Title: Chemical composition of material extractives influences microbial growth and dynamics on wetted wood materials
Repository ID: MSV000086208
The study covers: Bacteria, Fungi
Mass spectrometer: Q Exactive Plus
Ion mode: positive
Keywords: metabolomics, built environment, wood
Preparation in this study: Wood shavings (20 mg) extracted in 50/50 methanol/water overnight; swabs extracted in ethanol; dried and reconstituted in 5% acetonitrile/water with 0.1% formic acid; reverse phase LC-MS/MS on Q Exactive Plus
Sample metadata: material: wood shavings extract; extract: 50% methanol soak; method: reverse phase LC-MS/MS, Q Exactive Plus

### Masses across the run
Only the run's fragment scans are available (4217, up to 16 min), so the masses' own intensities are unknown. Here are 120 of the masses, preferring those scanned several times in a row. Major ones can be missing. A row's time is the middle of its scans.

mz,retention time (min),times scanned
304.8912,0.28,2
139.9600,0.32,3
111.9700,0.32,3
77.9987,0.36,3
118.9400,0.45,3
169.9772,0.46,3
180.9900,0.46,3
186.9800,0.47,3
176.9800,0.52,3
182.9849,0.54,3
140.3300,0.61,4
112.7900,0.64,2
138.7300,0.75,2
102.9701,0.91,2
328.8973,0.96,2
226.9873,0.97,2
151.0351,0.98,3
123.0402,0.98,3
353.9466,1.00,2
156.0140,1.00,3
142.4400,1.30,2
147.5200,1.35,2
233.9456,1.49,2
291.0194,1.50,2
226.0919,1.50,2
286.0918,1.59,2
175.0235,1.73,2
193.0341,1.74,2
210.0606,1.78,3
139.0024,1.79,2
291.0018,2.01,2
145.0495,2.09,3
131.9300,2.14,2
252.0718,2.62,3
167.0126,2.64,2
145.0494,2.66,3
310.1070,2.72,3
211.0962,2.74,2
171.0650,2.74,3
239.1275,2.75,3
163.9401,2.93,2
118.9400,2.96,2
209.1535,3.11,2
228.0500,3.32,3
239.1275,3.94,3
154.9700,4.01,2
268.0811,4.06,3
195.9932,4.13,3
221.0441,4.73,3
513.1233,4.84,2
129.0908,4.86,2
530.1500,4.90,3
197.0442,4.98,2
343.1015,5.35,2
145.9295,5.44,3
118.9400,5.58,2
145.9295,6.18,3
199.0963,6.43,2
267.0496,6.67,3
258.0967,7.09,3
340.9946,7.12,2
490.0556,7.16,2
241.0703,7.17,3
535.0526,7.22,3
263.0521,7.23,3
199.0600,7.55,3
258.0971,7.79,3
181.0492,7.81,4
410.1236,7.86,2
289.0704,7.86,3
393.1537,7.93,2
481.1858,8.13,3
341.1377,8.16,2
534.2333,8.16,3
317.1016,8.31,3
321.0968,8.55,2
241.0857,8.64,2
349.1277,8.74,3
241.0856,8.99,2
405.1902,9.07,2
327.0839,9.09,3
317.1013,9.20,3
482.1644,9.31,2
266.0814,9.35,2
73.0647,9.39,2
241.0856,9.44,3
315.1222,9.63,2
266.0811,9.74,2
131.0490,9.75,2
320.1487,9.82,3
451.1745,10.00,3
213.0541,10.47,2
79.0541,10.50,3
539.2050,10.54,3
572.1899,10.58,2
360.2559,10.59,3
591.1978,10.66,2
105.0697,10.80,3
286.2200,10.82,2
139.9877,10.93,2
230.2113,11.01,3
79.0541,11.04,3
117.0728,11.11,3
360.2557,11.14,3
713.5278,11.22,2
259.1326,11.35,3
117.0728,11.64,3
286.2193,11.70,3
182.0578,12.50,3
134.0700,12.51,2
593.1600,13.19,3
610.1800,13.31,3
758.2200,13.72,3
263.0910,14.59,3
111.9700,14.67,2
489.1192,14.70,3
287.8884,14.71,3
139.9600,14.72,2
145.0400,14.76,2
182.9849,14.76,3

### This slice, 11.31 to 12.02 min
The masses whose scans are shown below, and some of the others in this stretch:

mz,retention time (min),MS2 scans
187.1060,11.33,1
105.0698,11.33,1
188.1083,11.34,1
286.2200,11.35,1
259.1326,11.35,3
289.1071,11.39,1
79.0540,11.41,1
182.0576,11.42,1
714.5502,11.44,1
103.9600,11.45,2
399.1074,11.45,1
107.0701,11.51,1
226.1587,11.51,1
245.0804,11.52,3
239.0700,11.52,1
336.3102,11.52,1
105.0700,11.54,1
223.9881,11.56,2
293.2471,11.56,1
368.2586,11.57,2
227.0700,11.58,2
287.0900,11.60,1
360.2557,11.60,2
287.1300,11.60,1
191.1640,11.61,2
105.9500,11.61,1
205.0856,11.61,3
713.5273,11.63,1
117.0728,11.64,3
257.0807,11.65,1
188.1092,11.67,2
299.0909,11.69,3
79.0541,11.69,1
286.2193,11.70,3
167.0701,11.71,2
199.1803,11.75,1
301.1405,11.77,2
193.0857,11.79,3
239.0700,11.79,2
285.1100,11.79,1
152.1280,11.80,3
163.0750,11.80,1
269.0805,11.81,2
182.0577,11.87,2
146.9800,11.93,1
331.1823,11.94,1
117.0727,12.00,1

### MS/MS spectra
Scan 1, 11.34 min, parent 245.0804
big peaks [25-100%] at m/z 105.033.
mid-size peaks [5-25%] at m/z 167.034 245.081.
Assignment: The ion is C14H13O4+.
Assigned peaks: m/z 105.033 C7H5O+ | m/z 167.034 C8H7O4+ | m/z 245.081 precursor

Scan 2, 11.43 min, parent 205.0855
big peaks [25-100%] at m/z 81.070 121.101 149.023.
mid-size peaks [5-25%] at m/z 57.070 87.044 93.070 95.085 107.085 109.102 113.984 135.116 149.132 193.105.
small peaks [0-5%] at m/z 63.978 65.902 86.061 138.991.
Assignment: [M+H-H2O]+ of C12H14O4; best candidate, uncertain: Monobutyl phthalate, CCCCOC(=O)c1ccccc1C(=O)O. Likely class: Benzene and substituted derivatives.
Assigned peaks: m/z 57.070 C4H9+ | m/z 81.070 C6H9+ | m/z 87.044 C4H7O2+ | m/z 93.070 C7H9+ | m/z 107.085 C8H11+ | m/z 121.101 C9H13+ | m/z 149.023 C8H5O3+
Candidates for C12H14O4 [M+H-H2O]+, with the chance of each: Monobutyl phthalate, CCCCOC(=O)c1ccccc1C(=O)O (55%) | other (45%)

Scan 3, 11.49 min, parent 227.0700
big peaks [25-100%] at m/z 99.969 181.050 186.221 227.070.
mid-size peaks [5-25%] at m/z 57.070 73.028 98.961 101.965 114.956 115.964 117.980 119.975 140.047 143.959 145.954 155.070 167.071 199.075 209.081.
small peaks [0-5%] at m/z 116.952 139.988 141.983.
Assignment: The ion is C12H12NaO3+. Another ion of the same compound would help confirm this. Some main peaks are unassigned, so the spectrum may be mixed.

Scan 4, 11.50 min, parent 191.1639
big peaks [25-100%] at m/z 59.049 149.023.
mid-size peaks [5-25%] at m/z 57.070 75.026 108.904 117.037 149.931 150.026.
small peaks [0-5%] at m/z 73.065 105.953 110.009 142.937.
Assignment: Ion C10H23O3+, likely [M+H]+ of C10H22O3; structure open. Likely class: Organooxygen compounds.
Assigned peaks: m/z 57.070 C4H9+ | m/z 59.049 C3H7O+ | m/z 73.065 C4H9O+
Candidates for C10H22O3 [M+H]+, with the chance of each: 1-(1-butoxypropan-2-yloxy)propan-2-ol, CCCCOCC(C)OCC(C)O (17%) | 3-(3-butoxypropoxy)propan-1-ol, CCCCOCCCOCCCO (in silico) (3%) | other (80%)

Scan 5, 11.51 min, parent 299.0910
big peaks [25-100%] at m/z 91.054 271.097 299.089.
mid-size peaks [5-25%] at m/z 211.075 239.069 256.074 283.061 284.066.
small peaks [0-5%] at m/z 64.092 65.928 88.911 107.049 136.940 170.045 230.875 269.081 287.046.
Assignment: Ion formula probably C17H15O5+.
Assigned peaks: m/z 91.054 C7H7+ | m/z 107.049 C7H7O+ | m/z 211.075 C14H11O2+ | m/z 239.069 C15H11O3+ | m/z 269.081 C16H13O4+ | m/z 271.097 C16H15O4+ | m/z 283.061 C16H11O5+ | m/z 299.089 precursor

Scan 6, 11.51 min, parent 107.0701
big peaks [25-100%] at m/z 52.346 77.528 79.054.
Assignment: Ion formula probably C4H11O3+. This scan alone may not settle the call.

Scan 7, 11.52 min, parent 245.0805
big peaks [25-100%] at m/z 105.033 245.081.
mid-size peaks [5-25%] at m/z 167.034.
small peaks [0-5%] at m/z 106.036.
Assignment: The ion is C14H13O4+.
Assigned peaks: m/z 105.033 C7H5O+ | m/z 167.034 C8H7O4+ | m/z 245.081 precursor

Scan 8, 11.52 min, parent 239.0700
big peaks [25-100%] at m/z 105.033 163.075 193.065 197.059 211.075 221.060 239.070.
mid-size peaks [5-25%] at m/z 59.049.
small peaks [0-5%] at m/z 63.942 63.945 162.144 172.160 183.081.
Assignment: The ion is C15H11O3+.
Assigned peaks: m/z 105.033 C7H5O+ | m/z 183.081 C13H11O+ | m/z 193.065 C14H9O+ | m/z 197.059 C13H9O2+ | m/z 211.075 C14H11O2+ | m/z 221.060 C15H9O2+ | m/z 239.070 precursor
Candidates for C15H10O3 [M+H]+, with the chance of each: 1-Hydroxy-2-methylanthraquinone, Cc1ccc2c(c1O)C(=O)c1ccccc1C2=O (4%) | Pachybasin, Cc1cc(O)c2c(c1)C(=O)c1ccccc1C2=O (3%) | O=C1C2=C(C(=O)c3ccccc31)C1CC=CC1O2 (3%) | other (90%)

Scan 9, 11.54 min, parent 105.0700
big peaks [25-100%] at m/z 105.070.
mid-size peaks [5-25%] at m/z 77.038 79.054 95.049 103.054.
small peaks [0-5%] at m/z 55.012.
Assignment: The ion is C8H9+.
Assigned peaks: m/z 77.038 C6H5+ | m/z 79.054 C6H7+ | m/z 105.070 precursor

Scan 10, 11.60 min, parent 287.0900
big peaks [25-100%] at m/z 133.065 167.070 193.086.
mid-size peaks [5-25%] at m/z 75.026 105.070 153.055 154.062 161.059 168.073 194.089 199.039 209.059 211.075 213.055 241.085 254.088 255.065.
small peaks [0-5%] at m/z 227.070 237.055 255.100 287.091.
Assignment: Ion formula probably C16H15O5+.
Assigned peaks: m/z 105.070 C8H9+ | m/z 133.065 C9H9O+ | m/z 153.055 C8H9O3+ | m/z 161.059 C10H9O2+ | m/z 167.070 C9H11O3+ | m/z 199.039 C12H7O3+ | m/z 209.059 C14H9O2+ | m/z 211.075 C14H11O2+ | m/z 213.055 C13H9O3+ | m/z 227.070 C14H11O3+ | m/z 237.055 C15H9O3+ | m/z 241.085 C15H13O3+ | m/z 255.065 C15H11O4+ | m/z 287.091 precursor

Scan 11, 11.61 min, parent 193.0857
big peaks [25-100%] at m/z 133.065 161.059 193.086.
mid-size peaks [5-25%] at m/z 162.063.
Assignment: The ion is C11H13O3+. Likely class: Phenols.
Assigned peaks: m/z 133.065 C9H9O+ | m/z 161.059 C10H9O2+ | m/z 193.086 precursor

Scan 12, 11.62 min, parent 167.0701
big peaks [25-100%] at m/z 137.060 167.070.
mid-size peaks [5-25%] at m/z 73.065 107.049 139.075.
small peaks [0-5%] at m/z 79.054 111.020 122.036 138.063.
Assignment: Ion C9H11O3+, likely [M+H]+ of C9H10O3; structure open.
Assigned peaks: m/z 79.054 C6H7+ | m/z 107.049 C7H7O+ | m/z 137.060 C8H9O2+ | m/z 139.075 C8H11O2+ | m/z 167.070 precursor

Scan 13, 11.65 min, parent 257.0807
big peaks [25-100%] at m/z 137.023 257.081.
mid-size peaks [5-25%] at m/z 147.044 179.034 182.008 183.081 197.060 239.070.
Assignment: Tentatively isoliquiritigenin, O=C(C=Cc1ccc(O)cc1)c1ccc(O)cc1O or a related isomer (C15H12O4, [M+H]+).
Assigned peaks: m/z 137.023 C7H5O3+ | m/z 147.044 C9H7O2+ | m/z 179.034 C9H7O4+ | m/z 183.081 C13H11O+ | m/z 197.060 C13H9O2+ | m/z 239.070 C15H11O3+ | m/z 257.081 precursor
Candidates for C15H12O4 [M+H]+, with the chance of each: isoliquiritigenin, O=C(C=Cc1ccc(O)cc1)c1ccc(O)cc1O (18%) | O=C1C(=C2C=CC(O)=CC2)COc2cc(O)ccc21 (9%) | Liquiritigenin, O=C1CC(c2ccc(O)cc2)Oc2cc(O)ccc21 (8%) | other (65%)

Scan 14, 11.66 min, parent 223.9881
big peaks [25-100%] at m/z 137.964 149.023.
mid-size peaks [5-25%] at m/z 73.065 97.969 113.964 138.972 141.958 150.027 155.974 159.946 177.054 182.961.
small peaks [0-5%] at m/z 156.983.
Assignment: Reads as inorganic or metal-containing ion.

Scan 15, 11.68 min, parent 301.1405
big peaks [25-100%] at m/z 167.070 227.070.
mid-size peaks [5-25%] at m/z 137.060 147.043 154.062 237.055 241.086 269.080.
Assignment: Ion formula probably C16H22NaO4+.
Assigned peaks: m/z 137.060 C8H9O2+ | m/z 167.070 C9H11O3+ | m/z 227.070 C12H12NaO3+ | m/z 241.086 C13H14NaO3+

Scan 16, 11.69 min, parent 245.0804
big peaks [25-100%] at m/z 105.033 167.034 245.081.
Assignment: The ion is C14H13O4+.
Assigned peaks: m/z 105.033 C7H5O+ | m/z 167.034 C8H7O4+ | m/z 245.081 precursor

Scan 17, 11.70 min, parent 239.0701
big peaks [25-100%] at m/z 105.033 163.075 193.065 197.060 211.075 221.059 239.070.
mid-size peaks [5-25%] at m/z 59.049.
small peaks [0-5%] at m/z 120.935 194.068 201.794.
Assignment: Ion C15H11O3+, likely [M+H]+ of C15H10O3; structure open.
Assigned peaks: m/z 105.033 C7H5O+ | m/z 193.065 C14H9O+ | m/z 197.060 C13H9O2+ | m/z 211.075 C14H11O2+ | m/z 221.059 C15H9O2+ | m/z 239.070 precursor
Candidates for C15H10O3 [M+H]+, with the chance of each: 2-(Hydroxymethyl)anthraquinone, O=C1c2ccccc2C(=O)c2cc(CO)ccc21 (7%) | 1-Hydroxy-2-methylanthraquinone, Cc1ccc2c(c1O)C(=O)c1ccccc1C2=O (3%) | other (90%)

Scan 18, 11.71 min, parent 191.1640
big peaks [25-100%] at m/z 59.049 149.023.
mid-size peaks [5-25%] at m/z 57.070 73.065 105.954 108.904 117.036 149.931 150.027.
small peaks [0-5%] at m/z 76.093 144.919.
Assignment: Ion C10H23O3+, likely [M+H]+ of C10H22O3; structure open. Some main peaks are unassigned, so the spectrum may be mixed.

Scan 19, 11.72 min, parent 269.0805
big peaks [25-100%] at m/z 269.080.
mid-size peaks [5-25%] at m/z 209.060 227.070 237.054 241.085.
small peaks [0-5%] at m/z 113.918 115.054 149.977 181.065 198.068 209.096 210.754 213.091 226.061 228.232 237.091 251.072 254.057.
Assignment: The ion is C16H13O4+.
Assigned peaks: m/z 115.054 C9H7+ | m/z 181.065 C13H9O+ | m/z 209.060 C14H9O2+ | m/z 213.091 C14H13O2+ | m/z 227.070 C14H11O3+ | m/z 237.054 C15H9O3+ | m/z 241.085 C15H13O3+ | m/z 251.072 C16H11O3+ | m/z 269.080 precursor

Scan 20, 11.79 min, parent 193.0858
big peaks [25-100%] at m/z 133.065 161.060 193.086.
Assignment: The ion is C11H13O3+. Likely class: Phenols.
Assigned peaks: m/z 133.065 C9H9O+ | m/z 161.060 C10H9O2+ | m/z 193.086 precursor

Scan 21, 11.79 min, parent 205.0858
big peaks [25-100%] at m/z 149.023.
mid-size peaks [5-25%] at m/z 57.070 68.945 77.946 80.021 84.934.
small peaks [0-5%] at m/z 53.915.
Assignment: The ion is C12H13O3+.
Assigned peaks: m/z 57.070 C4H9+ | m/z 149.023 C8H5O3+
Candidates for C12H14O4 [M+H-H2O]+, with the chance of each: Diethyl phthalate, CCOC(=O)c1ccccc1C(=O)OCC (26%) | Monobutyl phthalate, CCCCOC(=O)c1ccccc1C(=O)O (5%) | other (69%)

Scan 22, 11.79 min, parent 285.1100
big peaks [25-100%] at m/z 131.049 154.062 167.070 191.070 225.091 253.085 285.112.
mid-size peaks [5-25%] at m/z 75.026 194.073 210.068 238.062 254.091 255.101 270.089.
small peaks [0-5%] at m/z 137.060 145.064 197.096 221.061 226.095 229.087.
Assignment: The ion is C17H17O4+.
Assigned peaks: m/z 131.049 C9H7O+ | m/z 137.060 C8H9O2+ | m/z 145.064 C10H9O+ | m/z 167.070 C9H11O3+ | m/z 191.070 C11H11O3+ | m/z 197.096 C14H13O+ | m/z 221.061 C15H9O2+ | m/z 225.091 C15H13O2+ | m/z 229.087 C14H13O3+ | m/z 253.085 C16H13O3+ | m/z 255.101 C16H15O3+ | m/z 285.112 precursor

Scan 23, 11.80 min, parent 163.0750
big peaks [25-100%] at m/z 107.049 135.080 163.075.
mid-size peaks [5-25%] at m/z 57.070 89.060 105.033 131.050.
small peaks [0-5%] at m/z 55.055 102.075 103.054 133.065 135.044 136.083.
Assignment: The ion is C10H11O2+.
Assigned peaks: m/z 55.055 C4H7+ | m/z 103.054 C8H7+ | m/z 105.033 C7H5O+ | m/z 107.049 C7H7O+ | m/z 131.050 C9H7O+ | m/z 133.065 C9H9O+ | m/z 135.044 C8H7O2+ | m/z 135.080 C9H11O+ | m/z 163.075 precursor

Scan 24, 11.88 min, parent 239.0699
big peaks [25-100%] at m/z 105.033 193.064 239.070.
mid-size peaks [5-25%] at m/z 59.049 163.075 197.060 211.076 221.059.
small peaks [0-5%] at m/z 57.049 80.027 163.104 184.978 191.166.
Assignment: Ion C15H11O3+, likely [M+H]+ of C15H10O3; structure open.
Assigned peaks: m/z 105.033 C7H5O+ | m/z 193.064 C14H9O+ | m/z 197.060 C13H9O2+ | m/z 211.076 C14H11O2+ | m/z 221.059 C15H9O2+ | m/z 239.070 precursor
Candidates for C15H10O3 [M+H]+, with the chance of each: 2-(Hydroxymethyl)anthraquinone, O=C1c2ccccc2C(=O)c2cc(CO)ccc21 (14%) | 1-Hydroxy-2-methylanthraquinone, Cc1ccc2c(c1O)C(=O)c1ccccc1C2=O (3%) | other (83%)

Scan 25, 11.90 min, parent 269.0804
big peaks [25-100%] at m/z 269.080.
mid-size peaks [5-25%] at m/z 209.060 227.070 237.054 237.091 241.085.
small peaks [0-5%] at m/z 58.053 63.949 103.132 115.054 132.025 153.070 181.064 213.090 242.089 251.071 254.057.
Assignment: The ion is C16H13O4+.
Assigned peaks: m/z 115.054 C9H7+ | m/z 153.070 C12H9+ | m/z 181.064 C13H9O+ | m/z 209.060 C14H9O2+ | m/z 213.090 C14H13O2+ | m/z 227.070 C14H11O3+ | m/z 237.054 C15H9O3+ | m/z 241.085 C15H13O3+ | m/z 251.071 C16H11O3+ | m/z 269.080 precursor

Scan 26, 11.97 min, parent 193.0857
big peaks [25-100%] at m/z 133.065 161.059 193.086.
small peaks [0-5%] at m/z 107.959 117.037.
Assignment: The ion is C11H13O3+. Likely class: Phenols.
Assigned peaks: m/z 133.065 C9H9O+ | m/z 161.059 C10H9O2+ | m/z 193.086 precursor

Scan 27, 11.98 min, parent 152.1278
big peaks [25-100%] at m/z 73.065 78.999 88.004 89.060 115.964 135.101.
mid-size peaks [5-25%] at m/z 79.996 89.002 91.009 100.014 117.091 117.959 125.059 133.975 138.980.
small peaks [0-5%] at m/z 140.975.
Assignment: [M+NH4]+ of C6H14O3; best candidate, uncertain: 2-(2-Ethoxyethoxy)ethanol, CCOCCOCCO. Likely class: Organooxygen compounds.
Assigned peaks: m/z 73.065 C4H9O+ | m/z 89.060 C4H9O2+ | m/z 117.091 C6H13O2+ | m/z 135.101 C6H15O3+
Candidates for C6H14O3 [M+NH4]+, with the chance of each: 2-(2-Ethoxyethoxy)ethanol, CCOCCOCCO (58%) | other (42%)

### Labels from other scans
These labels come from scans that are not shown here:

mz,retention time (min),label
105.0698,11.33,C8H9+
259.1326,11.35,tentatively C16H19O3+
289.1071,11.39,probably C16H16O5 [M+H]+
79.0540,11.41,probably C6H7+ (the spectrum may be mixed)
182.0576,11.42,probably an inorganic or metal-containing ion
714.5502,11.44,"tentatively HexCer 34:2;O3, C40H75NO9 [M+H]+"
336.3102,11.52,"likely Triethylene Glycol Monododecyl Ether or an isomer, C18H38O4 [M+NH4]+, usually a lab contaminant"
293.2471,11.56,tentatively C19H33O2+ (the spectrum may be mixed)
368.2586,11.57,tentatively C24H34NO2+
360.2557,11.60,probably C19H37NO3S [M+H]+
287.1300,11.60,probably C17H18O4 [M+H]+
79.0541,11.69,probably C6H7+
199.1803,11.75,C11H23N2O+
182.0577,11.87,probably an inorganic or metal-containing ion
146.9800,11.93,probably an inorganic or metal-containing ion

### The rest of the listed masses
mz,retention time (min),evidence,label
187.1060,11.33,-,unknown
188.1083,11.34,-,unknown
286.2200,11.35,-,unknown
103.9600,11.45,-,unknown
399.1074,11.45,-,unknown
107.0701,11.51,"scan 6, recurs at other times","tentatively C4H11O3+ (perhaps background, or a peak's tail)"
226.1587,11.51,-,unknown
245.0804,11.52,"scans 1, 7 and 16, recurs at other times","C14H13O4+ (perhaps background, or a peak's tail)"
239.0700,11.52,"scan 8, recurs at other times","C15H11O3+ (perhaps background, or a peak's tail)"
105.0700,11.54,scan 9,C8H9+
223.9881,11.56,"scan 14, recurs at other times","probably an inorganic or metal-containing ion (perhaps background, or a peak's tail)"
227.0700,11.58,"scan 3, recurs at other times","probably C12H12NaO3+ (the spectrum may be mixed) (perhaps background, or a peak's tail)"
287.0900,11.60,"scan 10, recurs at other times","tentatively C16H15O5+ (perhaps background, or a peak's tail)"
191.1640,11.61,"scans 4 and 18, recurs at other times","probably C10H22O3 [M+H]+ (perhaps background, or a peak's tail)"
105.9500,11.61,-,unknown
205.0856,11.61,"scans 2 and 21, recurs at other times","tentatively Monobutyl phthalate, C12H14O4 [M+H-H2O]+, usually a lab contaminant (perhaps background, or a peak's tail)"
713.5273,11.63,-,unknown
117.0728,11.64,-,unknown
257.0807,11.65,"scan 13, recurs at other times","tentatively isoliquiritigenin or an isomer, C15H12O4 [M+H]+ (perhaps background, or a peak's tail)"
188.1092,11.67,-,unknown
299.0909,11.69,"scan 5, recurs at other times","tentatively C17H15O5+ (perhaps background, or a peak's tail)"
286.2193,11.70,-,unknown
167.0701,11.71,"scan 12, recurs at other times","probably C9H10O3 [M+H]+ (perhaps background, or a peak's tail)"
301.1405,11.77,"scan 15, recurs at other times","tentatively C16H22NaO4+ (perhaps background, or a peak's tail)"
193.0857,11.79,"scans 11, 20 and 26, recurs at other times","C11H13O3+ (perhaps background, or a peak's tail)"
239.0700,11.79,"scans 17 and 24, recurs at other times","probably C15H10O3 [M+H]+ (perhaps background, or a peak's tail)"
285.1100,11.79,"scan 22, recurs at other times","C17H17O4+ (perhaps background, or a peak's tail)"
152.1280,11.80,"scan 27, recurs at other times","tentatively 2-(2-Ethoxyethoxy)ethanol, C6H14O3 [M+NH4]+, usually a lab contaminant (perhaps background, or a peak's tail)"
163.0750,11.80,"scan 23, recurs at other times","C10H11O2+ (perhaps background, or a peak's tail)"
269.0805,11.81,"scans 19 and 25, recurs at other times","C16H13O4+ (perhaps background, or a peak's tail)"
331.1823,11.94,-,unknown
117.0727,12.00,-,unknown